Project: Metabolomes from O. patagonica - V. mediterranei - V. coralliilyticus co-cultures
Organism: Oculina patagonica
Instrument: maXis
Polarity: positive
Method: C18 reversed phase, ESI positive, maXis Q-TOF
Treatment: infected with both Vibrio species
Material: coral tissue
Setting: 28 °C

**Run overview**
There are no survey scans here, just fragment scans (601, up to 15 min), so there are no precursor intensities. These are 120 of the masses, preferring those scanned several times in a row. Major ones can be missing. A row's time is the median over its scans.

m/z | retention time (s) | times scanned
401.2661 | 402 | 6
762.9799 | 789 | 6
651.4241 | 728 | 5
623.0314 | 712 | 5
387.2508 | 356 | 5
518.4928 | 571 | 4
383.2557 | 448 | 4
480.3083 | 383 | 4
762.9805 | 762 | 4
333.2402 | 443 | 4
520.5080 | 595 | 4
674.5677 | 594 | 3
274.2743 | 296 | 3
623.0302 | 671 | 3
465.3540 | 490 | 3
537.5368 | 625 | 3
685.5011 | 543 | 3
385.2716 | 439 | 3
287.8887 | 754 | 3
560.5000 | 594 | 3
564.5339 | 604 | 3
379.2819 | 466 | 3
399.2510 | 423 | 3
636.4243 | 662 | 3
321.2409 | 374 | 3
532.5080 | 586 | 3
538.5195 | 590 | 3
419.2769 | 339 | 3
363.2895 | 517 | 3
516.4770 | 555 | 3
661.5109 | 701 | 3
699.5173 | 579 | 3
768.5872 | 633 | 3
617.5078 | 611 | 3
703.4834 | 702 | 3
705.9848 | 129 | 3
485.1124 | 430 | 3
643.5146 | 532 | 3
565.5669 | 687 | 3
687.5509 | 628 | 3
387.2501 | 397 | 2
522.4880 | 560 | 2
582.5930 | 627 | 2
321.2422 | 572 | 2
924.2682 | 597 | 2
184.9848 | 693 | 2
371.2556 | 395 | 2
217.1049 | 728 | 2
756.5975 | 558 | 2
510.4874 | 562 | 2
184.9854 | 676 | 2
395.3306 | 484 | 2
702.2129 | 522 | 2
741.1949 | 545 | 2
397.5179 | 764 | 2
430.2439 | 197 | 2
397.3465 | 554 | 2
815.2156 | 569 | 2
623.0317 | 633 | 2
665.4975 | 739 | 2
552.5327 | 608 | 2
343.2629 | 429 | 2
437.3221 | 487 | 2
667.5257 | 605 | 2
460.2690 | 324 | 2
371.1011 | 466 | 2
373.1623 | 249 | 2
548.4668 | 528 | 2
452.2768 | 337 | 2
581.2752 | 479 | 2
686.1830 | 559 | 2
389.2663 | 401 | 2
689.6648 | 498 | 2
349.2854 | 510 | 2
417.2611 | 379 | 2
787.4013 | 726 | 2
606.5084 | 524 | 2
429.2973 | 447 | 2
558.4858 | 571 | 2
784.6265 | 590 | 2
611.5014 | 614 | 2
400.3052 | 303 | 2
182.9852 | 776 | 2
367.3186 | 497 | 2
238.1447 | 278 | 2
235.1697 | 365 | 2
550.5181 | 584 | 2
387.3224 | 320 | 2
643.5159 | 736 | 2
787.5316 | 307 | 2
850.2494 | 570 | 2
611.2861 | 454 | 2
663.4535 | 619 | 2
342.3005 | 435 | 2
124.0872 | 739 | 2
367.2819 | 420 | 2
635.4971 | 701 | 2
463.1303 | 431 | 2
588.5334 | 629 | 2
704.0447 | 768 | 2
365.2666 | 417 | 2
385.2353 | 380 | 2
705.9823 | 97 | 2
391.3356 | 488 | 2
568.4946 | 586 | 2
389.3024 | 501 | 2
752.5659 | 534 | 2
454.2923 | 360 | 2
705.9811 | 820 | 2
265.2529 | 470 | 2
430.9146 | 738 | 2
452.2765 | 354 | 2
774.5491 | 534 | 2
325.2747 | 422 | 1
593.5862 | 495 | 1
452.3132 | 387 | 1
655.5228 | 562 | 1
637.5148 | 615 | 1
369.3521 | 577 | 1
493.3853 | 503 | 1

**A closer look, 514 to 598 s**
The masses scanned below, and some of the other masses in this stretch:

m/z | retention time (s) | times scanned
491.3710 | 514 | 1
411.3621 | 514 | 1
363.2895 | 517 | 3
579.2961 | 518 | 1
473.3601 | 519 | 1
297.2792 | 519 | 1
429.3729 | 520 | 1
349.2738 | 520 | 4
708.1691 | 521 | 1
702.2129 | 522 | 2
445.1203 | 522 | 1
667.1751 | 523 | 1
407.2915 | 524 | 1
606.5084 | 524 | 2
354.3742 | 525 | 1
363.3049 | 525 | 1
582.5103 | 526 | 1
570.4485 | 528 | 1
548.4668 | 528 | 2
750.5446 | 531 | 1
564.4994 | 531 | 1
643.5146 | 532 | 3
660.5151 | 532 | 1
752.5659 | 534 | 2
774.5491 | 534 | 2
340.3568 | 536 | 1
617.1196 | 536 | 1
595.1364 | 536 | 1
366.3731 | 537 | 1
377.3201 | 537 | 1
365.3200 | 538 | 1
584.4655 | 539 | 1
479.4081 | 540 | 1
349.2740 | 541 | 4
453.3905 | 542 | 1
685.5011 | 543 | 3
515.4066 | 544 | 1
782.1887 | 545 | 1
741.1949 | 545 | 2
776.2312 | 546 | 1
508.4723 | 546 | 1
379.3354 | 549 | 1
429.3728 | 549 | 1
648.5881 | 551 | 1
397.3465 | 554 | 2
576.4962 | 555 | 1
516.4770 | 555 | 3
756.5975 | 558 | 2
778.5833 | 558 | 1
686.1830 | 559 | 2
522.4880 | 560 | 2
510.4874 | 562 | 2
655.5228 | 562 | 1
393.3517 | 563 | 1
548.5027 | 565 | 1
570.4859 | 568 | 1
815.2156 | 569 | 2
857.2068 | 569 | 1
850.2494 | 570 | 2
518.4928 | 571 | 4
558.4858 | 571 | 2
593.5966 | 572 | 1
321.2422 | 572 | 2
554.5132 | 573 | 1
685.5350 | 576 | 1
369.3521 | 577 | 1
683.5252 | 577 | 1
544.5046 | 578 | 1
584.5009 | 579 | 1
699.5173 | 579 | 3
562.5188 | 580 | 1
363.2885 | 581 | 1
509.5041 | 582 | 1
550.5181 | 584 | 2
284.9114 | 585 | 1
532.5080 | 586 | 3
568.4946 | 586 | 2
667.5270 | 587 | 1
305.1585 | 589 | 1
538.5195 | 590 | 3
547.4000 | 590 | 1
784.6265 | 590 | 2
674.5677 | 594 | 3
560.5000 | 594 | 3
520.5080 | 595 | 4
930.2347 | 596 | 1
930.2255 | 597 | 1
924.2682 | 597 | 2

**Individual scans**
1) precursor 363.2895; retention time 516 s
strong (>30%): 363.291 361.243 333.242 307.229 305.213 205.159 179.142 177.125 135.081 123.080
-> Best ion formula, uncertain: C23H39O3+. Estimated probability 0.84.
Peak formulas, by exact mass: 123.080 C8H11O+; 135.081 C9H11O+; 179.142 C12H19O+; 205.159 C14H21O+; 305.213 C19H29O3+ loss of C4H10; 307.229 C19H31O3+ loss of C4H8; 333.242 C21H33O3+ loss of C2H6; 363.291 precursor

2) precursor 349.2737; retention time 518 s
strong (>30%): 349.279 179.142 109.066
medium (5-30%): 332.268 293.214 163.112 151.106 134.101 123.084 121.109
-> Precursor loses C4H8 to 293.214. By mass alone: 109.066 C7H9O+. Formula candidates: C22H37O3+, score 0.48.

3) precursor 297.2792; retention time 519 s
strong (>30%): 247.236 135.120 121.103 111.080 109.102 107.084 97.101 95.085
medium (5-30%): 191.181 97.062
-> By mass alone: 109.102 C8H13+, 97.101 C7H13+.

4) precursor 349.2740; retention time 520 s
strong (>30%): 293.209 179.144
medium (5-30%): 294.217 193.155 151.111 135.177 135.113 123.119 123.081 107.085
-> C22H37O3+; most likely C22H36O3 as [M+H]+. No structure assigned. Estimated probability 0.75.
Ranked candidates for C22H36O3 [M+H]+: 0.14 13-(5-pentylfuran-2-yl)tridec-8-enoic acid, CCCCCc1ccc(CCCCC=CCCCCCCC(=O)O)o1; 0.07 12,15-Epoxy-13,14-dimethyleicosa-10,12,14-trienoic acid, CCCCCc1oc(C=CCCCCCCCCC(=O)O)c(C)c1C; 0.79 something else
Peak formulas, by exact mass: 107.085 C8H11+; 123.081 C8H11O+; 151.111 C10H15O+; 179.144 C12H19O+; 293.209 C18H29O3+ loss of C4H8

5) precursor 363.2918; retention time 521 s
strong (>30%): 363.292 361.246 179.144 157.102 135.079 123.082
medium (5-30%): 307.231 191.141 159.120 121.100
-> Best ion formula, uncertain: C23H39O3+. A better scan would help confirm this.

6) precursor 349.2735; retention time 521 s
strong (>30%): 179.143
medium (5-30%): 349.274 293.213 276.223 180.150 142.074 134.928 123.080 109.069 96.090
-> C22H37O3+; most likely C22H36O3 as [M+H]+. No structure assigned. Estimated probability 0.78.
Ranked candidates for C22H36O3 [M+H]+: 0.14 CCCC=Cc1oc(CCCCCCCCCCC(=O)O)c(C)c1C; 0.11 12,15-Epoxy-13,14-dimethyleicosa-10,12,14-trienoic acid, CCCCCc1oc(C=CCCCCCCCCC(=O)O)c(C)c1C; 0.75 something else
Peak formulas, by exact mass: 123.080 C8H11O+; 179.143 C12H19O+; 293.213 C18H29O3+ loss of C4H8; 349.274 precursor

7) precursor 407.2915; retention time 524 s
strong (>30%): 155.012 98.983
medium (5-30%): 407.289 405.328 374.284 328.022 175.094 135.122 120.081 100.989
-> By mass alone: 120.081 C8H10N+. Commonly read as 120.081 (phenylalanine immonium), though other structures fit.

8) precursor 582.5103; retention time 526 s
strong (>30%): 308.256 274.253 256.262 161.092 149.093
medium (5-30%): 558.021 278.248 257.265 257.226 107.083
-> Best ion formula, uncertain: C35H68NO5+. Some main peaks are unassigned, so the spectrum may be mixed.

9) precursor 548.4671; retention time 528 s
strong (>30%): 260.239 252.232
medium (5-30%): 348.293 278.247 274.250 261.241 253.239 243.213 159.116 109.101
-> Tentatively the lipid Cer 34:4;O3 (C34H61NO4, [M+H]+). Estimated probability 0.82.
Peak formulas, by exact mass: 109.101 C8H13+; 159.116 C12H15+; 243.213 C18H27+; 252.232 C16H30NO+; 260.239 C18H30N+; 278.247 C18H32NO+

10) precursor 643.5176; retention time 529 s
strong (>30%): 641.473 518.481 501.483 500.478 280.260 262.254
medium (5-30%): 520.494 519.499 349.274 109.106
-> Best ion formula, uncertain: C36H72N2O5P+.

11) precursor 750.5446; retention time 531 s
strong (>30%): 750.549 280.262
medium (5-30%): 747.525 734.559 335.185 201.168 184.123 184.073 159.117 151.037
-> The ion is best explained as C43H77NO7P+.
Peak formulas, by exact mass: 159.117 C12H15+; 184.073 C5H15NO4P+; 280.262 C18H34NO+; 750.549 precursor

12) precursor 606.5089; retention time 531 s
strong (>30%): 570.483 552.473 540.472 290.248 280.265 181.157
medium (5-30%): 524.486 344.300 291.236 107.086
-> Best ion formula, uncertain: C37H68NO5+. Estimated probability 0.83.
Peak formulas, by exact mass: 107.086 C8H11+; 280.265 C18H34NO+; 290.248 C19H32NO+; 524.486 C36H62NO+

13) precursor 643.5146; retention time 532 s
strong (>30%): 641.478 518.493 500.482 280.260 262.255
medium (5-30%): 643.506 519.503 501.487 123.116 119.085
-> C36H72N2O5P+; most likely C36H71N2O5P as [M+H]+. No structure assigned. Estimated probability 0.83. Likely class: Sphingolipids. A better scan would help confirm this.
Ranked candidates for C36H71N2O5P [M+H]+: 0.35 CCCCCCCCCC=CCCC=CC(O)C(COP(=O)(O)CCN)NC(=O)CCCCCCCCCCCCCCC; 0.65 something else
Peak formulas, by exact mass: 119.085 C9H11+; 123.116 C9H15+; 262.255 C18H32N+; 500.482 C34H62NO+; 518.493 C34H64NO2+

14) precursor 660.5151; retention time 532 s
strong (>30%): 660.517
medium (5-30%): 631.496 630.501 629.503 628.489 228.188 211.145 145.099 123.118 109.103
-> Precursor loses CH4O to 628.489. By mass alone: 123.118 C9H15+.

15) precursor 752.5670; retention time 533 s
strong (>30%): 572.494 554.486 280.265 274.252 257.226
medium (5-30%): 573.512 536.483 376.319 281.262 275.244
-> Tentatively the lipid HexCer 37:4;O3 (C43H77NO9, [M+H]+). Estimated probability 0.51.
Peak formulas, by exact mass: 257.226 C19H29+; 274.252 C19H32N+; 280.265 C18H34NO+; 376.319 C24H42NO2+; 573.512 C34H69O6+

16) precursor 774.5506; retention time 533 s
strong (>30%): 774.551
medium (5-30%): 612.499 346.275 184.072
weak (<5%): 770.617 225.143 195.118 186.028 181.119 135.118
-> Elutes with scan 15, and together they fit one molecule, C43H77NO9, as [M+H]+ there and [M+Na]+ here. Going by this scan only: Precursor loses C6H10O5 to 612.499. By mass alone: 135.118 C10H15+.

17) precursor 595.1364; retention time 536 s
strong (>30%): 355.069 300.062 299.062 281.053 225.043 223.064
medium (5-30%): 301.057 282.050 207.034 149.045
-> Unknown.

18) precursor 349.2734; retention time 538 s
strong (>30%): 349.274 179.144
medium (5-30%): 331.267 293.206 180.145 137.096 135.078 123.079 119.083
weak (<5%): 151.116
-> C22H37O3+; most likely C22H36O3 as [M+H]+. No structure assigned. A better scan would help confirm this. Estimated probability 0.73.
Ranked candidates for C22H36O3 [M+H]+: 0.13 CCCC=Cc1oc(CCCCCCCCCCC(=O)O)c(C)c1C; 0.13 12,15-Epoxy-13,14-dimethyleicosa-10,12,14-trienoic acid, CCCCCc1oc(C=CCCCCCCCCC(=O)O)c(C)c1C; 0.74 something else
Peak formulas, by exact mass: 137.096 C9H13O+; 179.144 C12H19O+; 349.274 precursor

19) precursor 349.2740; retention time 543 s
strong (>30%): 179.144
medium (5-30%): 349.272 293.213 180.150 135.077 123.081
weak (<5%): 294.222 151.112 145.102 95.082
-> Composition C22H37O3+; not identified further. Estimated probability 1.00.
Peak formulas, by exact mass: 123.081 C8H11O+; 179.144 C12H19O+; 293.213 C18H29O3+ loss of C4H8; 349.272 precursor

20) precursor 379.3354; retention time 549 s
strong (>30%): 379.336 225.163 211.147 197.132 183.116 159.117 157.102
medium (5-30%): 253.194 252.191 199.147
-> Composition C28H43+; not identified further. Estimated probability 0.96.
Ranked candidates: 0.06 Cc1c2c(cc3c1CCC1(C)C3=CCC1C(C)CCC(C)C(C)C)CCCC2 as [M+H]+; 0.04 Cc1c2c(cc3c1CCC1(C)C3CCC1C(C)CCC(C)C(C)C)CC(O)CC2 as [M+H-H2O]+; 0.90 something else
Peak formulas, by exact mass: 157.102 C12H13+; 159.117 C12H15+; 183.116 C14H15+; 197.132 C15H17+; 199.147 C15H19+; 211.147 C16H19+; 225.163 C17H21+; 253.194 C19H25+; 379.336 precursor

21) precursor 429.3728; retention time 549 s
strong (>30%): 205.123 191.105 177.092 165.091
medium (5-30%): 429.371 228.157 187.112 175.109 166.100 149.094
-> Composition C29H49O2+; not identified further. Estimated probability 0.97.
Peak formulas, by exact mass: 165.091 C10H13O2+; 177.092 C11H13O2+; 187.112 C13H15O+; 191.105 C12H15O2+; 205.123 C13H17O2+; 429.371 precursor

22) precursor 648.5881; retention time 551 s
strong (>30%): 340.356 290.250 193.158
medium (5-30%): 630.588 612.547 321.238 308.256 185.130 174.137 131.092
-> Unassigned.

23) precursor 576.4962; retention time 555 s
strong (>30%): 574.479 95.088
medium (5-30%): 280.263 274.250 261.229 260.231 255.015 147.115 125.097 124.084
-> Best ion formula, uncertain: C36H66NO4+.

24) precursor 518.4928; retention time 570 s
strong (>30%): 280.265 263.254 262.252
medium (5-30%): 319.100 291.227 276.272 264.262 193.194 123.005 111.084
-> Composition C34H64NO2+; not identified further. Estimated probability 0.99. Likely class: Sphingolipids.
Peak formulas, by exact mass: 193.194 C14H25+; 262.252 C18H32N+; 280.265 C18H34NO+

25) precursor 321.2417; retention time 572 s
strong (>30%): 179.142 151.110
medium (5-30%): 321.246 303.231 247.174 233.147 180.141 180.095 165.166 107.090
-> C20H33O3+; most likely C20H32O3 as [M+H]+. No structure assigned. Some main peaks are unassigned, so the spectrum may be mixed.

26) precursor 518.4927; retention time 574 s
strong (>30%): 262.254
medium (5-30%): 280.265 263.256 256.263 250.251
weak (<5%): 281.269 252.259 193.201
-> C34H64NO2+; most likely C34H65NO3 as [M+H-H2O]+. No structure assigned. Estimated probability 0.98.
Peak formulas, by exact mass: 250.251 C17H32N+; 256.263 C16H34NO+; 262.254 C18H32N+; 280.265 C18H34NO+

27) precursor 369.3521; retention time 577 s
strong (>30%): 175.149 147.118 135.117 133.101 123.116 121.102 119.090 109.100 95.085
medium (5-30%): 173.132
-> C27H45+; most likely C27H48O2 as [M+H-2H2O]+. No structure assigned. Estimated probability 0.78. Likely class: Steroids and steroid derivatives.
Ranked candidates for C27H48O2 [M+H-2H2O]+: 0.13 5-beta-cholestan-3-beta,6-beta-diol, CC(C)CCCC(C)C1CCC2C3CC(O)C4CC(O)CCC4(C)C3CCC12C; 0.06 CC(C)CCCC(C)C1CCC2C3CCC4CC(O)CC(O)C4(C)C3CCC12C; 0.05 5beta-cholestane-3alpha,7alpha-diol, CC(C)CCCC(C)C1CCC2C3C(O)CC4CC(O)CCC4(C)C3CCC12C; 0.05 5alpha-Hydroxycholesterol, CC(C)CCCC(C)C1CCC2C3CCC4(O)CC(O)CCC4(C)C3CCC12C; 0.71 something else
Peak formulas, by exact mass: 95.085 C7H11+; 121.102 C9H13+; 123.116 C9H15+; 133.101 C10H13+; 135.117 C10H15+; 147.118 C11H15+; 173.132 C13H17+; 175.149 C13H19+

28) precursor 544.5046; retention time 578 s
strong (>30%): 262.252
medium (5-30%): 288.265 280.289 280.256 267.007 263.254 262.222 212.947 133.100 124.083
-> Probably Cer 36:3;O2, C36H67NO3, as [M+H-H2O]+. Estimated probability 0.75.
Peak formulas, by exact mass: 133.100 C10H13+; 262.252 C18H32N+

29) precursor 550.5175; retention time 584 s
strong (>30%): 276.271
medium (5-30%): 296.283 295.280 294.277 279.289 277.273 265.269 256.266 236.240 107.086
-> Probably Cer 35:2;O2, C35H67NO3, as [M+H]+. Estimated probability 0.75.
Peak formulas, by exact mass: 107.086 C8H11+; 276.271 C19H34N+

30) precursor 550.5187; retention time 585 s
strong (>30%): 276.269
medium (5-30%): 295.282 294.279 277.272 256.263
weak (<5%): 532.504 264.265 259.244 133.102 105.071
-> Lipid Cer 35:2;O2 (C35H67NO3, [M+H]+); chains and positions are not fixed. Estimated probability 0.95.
Peak formulas, by exact mass: 256.263 C16H34NO+; 276.269 C19H34N+; 294.279 C19H36NO+

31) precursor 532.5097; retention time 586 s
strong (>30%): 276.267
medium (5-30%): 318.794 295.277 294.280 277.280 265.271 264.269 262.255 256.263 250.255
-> Comes out with scan 29, and the two masses fit one molecule, C35H67NO3, as [M+H]+ there and [M+H-H2O]+ here. That would make the ion C35H66NO2+.
Peak formulas, by exact mass: 256.263 C16H34NO+; 262.255 C18H32N+; 264.269 C18H34N+; 276.267 C19H34N+; 294.280 C19H36NO+

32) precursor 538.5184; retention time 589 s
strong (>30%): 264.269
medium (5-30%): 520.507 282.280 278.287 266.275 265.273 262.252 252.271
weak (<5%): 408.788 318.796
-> Fragments are those of a ceramide. Mass fits Cer 18:1;O2/16:0, C34H67NO3, as [M+H]+.
Peak formulas, by exact mass: 252.271 C17H34N+; 262.252 C18H32N+; 264.269 C18H34N+; 282.280 C18H36NO+; 520.507 C34H66NO2+ loss of H2O

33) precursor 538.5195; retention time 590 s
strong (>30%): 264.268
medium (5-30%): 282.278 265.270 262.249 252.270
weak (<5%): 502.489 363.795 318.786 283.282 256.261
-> ceramide; Cer 18:1;O2/16:0; C34H67NO3; [M+H]+. Double-bond positions are not determined.
Peak formulas, by exact mass: 252.270 C17H34N+; 264.268 C18H34N+; 282.278 C18H36NO+

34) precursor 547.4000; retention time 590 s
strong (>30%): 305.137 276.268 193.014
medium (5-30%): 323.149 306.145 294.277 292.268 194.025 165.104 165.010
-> C33H55O6+; most likely C33H54O6 as [M+H]+. No structure assigned. Estimated probability 0.95. Likely class: Benzene and substituted derivatives.
Ranked candidates for C33H54O6 [M+H]+: 0.21 Tris(2-ethylhexyl)trimellitate, CCCCC(CC)COC(=O)c1ccc(C(=O)OCC(CC)CCCC)c(C(=O)OCC(CC)CCCC)c1; 0.18 trioctyl benzene-1,2,4-tricarboxylate, CCCCCCCCOC(=O)c1ccc(C(=O)OCCCCCCCC)c(C(=O)OCCCCCCCC)c1; 0.61 something else
Peak formulas, by exact mass: 193.014 C9H5O5+; 305.137 C17H21O5+; 323.149 C17H23O6+

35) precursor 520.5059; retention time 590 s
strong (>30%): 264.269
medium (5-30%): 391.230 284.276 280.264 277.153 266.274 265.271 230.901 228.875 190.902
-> Elutes with scan 32, and together they fit one molecule, C34H67NO3, as [M+H]+ there and [M+H-H2O]+ here. [M+H-H2O]+ of Cer 18:1;O2/16:0, C34H67NO3 (rule-based lipid annotation).
Peak formulas, by exact mass: 264.269 C18H34N+; 280.264 C18H34NO+

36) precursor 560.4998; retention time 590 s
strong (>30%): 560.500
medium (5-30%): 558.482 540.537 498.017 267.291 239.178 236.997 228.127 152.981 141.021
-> Appears at about the same time as scan 32, and the two masses fit one molecule, C34H67NO3, as [M+H]+ there and [M+Na]+ here. The ion is then C34H67NNaO3+.

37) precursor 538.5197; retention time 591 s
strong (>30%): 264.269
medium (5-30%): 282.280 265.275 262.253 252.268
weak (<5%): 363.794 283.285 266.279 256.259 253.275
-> Fragments are those of a ceramide. Mass fits Cer 18:1;O2/16:0, C34H67NO3, as [M+H]+.
Peak formulas, by exact mass: 252.268 C17H34N+; 262.253 C18H32N+; 264.269 C18H34N+; 282.280 C18H36NO+

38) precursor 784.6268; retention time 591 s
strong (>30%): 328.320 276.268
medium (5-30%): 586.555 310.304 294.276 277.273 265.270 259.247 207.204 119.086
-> Tentatively the lipid HexCer 39:2;O3 (C45H85NO9, [M+H]+). Estimated probability 0.58.
Peak formulas, by exact mass: 119.086 C9H11+; 276.268 C19H34N+; 328.320 C20H42NO2+; 586.555 C39H72NO2+

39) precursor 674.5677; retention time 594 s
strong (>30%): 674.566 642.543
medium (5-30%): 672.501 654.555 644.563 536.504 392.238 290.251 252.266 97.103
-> Precursor loses CH4O to 642.543. By mass alone: 97.103 C7H13+.

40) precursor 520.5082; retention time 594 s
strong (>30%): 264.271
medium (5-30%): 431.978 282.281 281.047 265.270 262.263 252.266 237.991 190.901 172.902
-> Appears at about the same time as scan 32, and the two masses fit one molecule, C34H67NO3, as [M+H]+ there and [M+H-H2O]+ here. ceramide; Cer 18:1;O2/16:0; C34H67NO3; [M+H-H2O]+. Double-bond positions are not determined.
Peak formulas, by exact mass: 282.281 C18H36NO+

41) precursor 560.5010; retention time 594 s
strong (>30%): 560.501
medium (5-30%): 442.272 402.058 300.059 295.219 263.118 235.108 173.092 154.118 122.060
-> Comes out with scan 32, and together they fit one molecule, C34H67NO3, as [M+H]+ there and [M+Na]+ here. So this ion is probably C34H67NNaO3+.

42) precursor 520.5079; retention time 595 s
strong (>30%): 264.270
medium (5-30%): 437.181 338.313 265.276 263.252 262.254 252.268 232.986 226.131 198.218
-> Elutes with scan 32, and the two masses fit one molecule, C34H67NO3, as [M+H]+ there and [M+H-H2O]+ here. Fragments are those of a ceramide. Mass fits Cer 18:1;O2/16:0, C34H67NO3, as [M+H-H2O]+.
Peak formulas, by exact mass: 252.268 C17H34N+; 262.254 C18H32N+; 264.270 C18H34N+

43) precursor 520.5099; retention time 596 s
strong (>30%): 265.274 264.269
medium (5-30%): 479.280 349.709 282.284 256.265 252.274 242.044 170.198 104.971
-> Appears at about the same time as scan 32, and the two masses fit one molecule, C34H67NO3, as [M+H]+ there and [M+H-H2O]+ here. The fragments point to ceramide: Cer 18:1;O2/16:0, C34H67NO3, [M+H-H2O]+. Double-bond positions are not determined.
Peak formulas, by exact mass: 256.265 C16H34NO+; 264.269 C18H34N+

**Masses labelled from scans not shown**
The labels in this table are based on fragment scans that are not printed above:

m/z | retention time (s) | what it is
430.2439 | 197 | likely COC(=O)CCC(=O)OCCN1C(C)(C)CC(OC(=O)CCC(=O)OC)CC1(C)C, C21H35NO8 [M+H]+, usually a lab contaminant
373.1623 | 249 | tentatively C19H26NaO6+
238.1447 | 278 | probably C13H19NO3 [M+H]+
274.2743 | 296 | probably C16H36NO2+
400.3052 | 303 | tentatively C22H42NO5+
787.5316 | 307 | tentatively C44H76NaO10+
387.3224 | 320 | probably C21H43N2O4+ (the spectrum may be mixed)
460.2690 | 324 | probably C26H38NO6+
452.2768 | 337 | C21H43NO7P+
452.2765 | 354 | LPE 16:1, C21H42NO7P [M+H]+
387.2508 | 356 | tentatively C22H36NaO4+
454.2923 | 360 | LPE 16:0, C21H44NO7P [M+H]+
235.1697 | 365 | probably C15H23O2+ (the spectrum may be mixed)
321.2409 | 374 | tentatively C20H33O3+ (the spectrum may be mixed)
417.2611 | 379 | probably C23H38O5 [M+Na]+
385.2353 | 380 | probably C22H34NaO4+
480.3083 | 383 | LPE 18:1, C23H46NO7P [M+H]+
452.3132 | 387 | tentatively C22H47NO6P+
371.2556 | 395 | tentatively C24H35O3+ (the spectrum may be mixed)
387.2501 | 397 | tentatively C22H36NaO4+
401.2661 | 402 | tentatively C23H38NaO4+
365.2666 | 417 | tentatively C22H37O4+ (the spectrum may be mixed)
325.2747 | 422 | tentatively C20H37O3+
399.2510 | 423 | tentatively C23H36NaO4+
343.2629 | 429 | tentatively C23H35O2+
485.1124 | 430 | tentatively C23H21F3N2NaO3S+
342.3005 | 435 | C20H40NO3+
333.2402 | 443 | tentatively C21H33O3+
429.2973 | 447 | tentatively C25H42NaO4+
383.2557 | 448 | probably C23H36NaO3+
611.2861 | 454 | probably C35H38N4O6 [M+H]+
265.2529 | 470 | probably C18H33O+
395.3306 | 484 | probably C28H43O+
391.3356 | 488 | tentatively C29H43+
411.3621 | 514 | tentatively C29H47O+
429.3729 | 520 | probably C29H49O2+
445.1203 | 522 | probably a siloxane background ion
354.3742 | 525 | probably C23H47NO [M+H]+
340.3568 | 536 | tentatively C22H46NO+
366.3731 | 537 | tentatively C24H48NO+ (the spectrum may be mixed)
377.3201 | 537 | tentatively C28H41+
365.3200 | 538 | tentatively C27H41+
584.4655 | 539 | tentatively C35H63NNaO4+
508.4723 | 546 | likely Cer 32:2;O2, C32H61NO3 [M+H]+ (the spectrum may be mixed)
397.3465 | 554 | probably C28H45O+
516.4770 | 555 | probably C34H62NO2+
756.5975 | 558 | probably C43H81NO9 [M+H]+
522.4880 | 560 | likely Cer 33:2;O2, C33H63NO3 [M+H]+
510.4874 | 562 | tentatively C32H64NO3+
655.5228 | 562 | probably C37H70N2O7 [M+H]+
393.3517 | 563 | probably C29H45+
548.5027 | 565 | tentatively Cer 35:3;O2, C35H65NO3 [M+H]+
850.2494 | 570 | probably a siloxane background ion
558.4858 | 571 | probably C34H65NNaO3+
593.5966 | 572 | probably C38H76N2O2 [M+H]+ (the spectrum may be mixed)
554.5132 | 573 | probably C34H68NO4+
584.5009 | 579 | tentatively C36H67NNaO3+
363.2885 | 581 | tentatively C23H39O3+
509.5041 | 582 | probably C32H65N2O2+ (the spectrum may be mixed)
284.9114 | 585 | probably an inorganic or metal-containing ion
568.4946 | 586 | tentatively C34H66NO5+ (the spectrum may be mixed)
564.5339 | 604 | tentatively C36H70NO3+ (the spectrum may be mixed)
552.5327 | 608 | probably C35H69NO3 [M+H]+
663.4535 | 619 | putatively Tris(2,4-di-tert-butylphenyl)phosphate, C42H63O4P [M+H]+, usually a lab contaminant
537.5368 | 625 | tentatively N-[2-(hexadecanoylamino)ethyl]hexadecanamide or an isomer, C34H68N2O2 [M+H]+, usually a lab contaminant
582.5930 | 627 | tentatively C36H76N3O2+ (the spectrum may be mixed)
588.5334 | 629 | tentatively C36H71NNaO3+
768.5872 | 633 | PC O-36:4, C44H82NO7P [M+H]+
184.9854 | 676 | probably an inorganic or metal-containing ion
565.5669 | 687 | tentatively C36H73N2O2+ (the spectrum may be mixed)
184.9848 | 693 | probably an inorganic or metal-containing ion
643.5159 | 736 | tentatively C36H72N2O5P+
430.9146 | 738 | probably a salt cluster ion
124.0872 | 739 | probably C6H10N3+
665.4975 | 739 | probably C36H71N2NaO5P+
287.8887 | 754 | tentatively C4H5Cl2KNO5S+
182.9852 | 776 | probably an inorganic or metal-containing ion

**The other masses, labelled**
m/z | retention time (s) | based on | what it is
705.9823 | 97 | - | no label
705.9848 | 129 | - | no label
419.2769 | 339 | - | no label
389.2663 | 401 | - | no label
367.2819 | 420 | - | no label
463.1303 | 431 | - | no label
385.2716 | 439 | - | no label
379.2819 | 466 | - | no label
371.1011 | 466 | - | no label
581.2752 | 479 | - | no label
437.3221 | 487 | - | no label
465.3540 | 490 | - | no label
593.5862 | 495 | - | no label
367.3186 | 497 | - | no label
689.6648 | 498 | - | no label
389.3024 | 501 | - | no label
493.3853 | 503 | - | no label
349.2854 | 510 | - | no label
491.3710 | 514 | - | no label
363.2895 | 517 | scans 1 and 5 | tentatively C23H39O3+
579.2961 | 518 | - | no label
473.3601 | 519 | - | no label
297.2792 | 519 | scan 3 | no label
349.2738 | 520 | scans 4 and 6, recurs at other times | probably C22H36O3 [M+H]+ (perhaps background, or a peak's tail)
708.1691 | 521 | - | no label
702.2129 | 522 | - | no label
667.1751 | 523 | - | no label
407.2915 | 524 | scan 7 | no label
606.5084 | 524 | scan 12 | tentatively C37H68NO5+
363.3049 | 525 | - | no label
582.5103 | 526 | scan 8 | tentatively C35H68NO5+ (the spectrum may be mixed)
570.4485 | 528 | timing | probably [M+Na]+ of the molecule that gives 548.4668 (tentatively Cer 34:4;O3)
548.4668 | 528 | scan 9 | tentatively Cer 34:4;O3, C34H61NO4 [M+H]+
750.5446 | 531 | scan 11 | C43H77NO7P+
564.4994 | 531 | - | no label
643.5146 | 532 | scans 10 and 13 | probably C36H71N2O5P [M+H]+
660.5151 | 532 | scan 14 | no label
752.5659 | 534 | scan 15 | tentatively HexCer 37:4;O3, C43H77NO9 [M+H]+
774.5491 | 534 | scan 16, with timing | probably [M+Na]+ of the molecule that gives 752.5659 (tentatively HexCer 37:4;O3)
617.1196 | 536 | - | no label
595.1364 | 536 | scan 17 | no label
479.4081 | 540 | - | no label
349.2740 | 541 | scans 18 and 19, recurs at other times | probably C22H36O3 [M+H]+ (perhaps background, or a peak's tail)
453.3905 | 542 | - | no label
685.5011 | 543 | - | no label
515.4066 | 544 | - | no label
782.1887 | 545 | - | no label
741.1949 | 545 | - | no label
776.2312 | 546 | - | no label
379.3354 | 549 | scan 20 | C28H43+
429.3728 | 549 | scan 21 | C29H49O2+
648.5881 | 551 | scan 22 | no label
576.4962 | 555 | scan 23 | tentatively C36H66NO4+
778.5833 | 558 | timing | probably [M+Na]+ of the molecule that gives 756.5975 (C43H81NO9)
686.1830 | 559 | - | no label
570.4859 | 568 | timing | probably [M+Na]+ of the molecule that gives 548.5027 (tentatively Cer 35:3;O2)
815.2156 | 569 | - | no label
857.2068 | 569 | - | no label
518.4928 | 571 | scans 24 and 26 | probably C34H65NO3 [M+H-H2O]+
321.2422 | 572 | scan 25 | probably C20H32O3 [M+H]+ (the spectrum may be mixed)
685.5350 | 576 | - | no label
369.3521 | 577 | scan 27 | probably C27H48O2 [M+H-2H2O]+
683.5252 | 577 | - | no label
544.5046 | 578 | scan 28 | likely Cer 36:3;O2, C36H67NO3 [M+H-H2O]+
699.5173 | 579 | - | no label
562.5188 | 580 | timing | probably [M+H]+ of the molecule that gives 544.5046 (likely Cer 36:3;O2)
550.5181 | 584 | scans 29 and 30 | likely Cer 35:2;O2, C35H67NO3 [M+H]+
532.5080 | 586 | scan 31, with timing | probably [M+H-H2O]+ of the molecule that gives 550.5181 (likely Cer 35:2;O2)
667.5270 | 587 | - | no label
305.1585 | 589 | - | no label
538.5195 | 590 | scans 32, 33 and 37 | Cer 18:1;O2/16:0, C34H67NO3 [M+H]+
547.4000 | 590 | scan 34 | probably C33H54O6 [M+H]+
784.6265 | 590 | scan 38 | tentatively HexCer 39:2;O3, C45H85NO9 [M+H]+
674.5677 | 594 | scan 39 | no label
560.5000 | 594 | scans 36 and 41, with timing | probably [M+Na]+ of the molecule that gives 538.5195 (Cer 18:1;O2/16:0)
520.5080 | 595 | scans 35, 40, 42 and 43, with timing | probably [M+H-H2O]+ of the molecule that gives 538.5195 (Cer 18:1;O2/16:0)
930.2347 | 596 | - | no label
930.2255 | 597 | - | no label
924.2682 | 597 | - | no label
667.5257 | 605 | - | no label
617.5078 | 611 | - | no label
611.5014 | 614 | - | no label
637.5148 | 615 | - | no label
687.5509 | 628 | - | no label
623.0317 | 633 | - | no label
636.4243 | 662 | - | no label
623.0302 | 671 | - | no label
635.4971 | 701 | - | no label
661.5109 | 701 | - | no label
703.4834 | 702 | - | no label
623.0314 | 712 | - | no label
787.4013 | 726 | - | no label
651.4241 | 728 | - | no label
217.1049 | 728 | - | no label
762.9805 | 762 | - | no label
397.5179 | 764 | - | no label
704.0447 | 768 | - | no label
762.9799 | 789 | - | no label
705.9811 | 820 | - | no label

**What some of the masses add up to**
- At 528 s, 2 masses probably come from one molecule, tentatively Cer 34:4;O3 (C34H61NO4): 548.4668 [M+H]+ and 570.4485 [M+Na]+.
- At 534 s, 2 masses probably come from one molecule, tentatively HexCer 37:4;O3 (C43H77NO9): 752.5659 [M+H]+ and 774.5491 [M+Na]+.
- At 558 s, 2 masses probably come from one molecule, C43H81NO9: 756.5975 [M+H]+ and 778.5833 [M+Na]+.
- At 565 s, 2 masses probably come from one molecule, tentatively Cer 35:3;O2 (C35H65NO3): 548.5027 [M+H]+ and 570.4859 [M+Na]+.
- At 578 s, 2 masses probably come from one molecule, likely Cer 36:3;O2 (C36H67NO3): 544.5046 [M+H-H2O]+ and 562.5188 [M+H]+.
- At 584 s, 2 masses probably come from one molecule, likely Cer 35:2;O2 (C35H67NO3): 550.5181 [M+H]+ and 532.5080 [M+H-H2O]+.
- At 590 s, 3 masses probably come from one molecule, Cer 18:1;O2/16:0 (C34H67NO3): 538.5195 [M+H]+, 560.5000 [M+Na]+ and 520.5080 [M+H-H2O]+.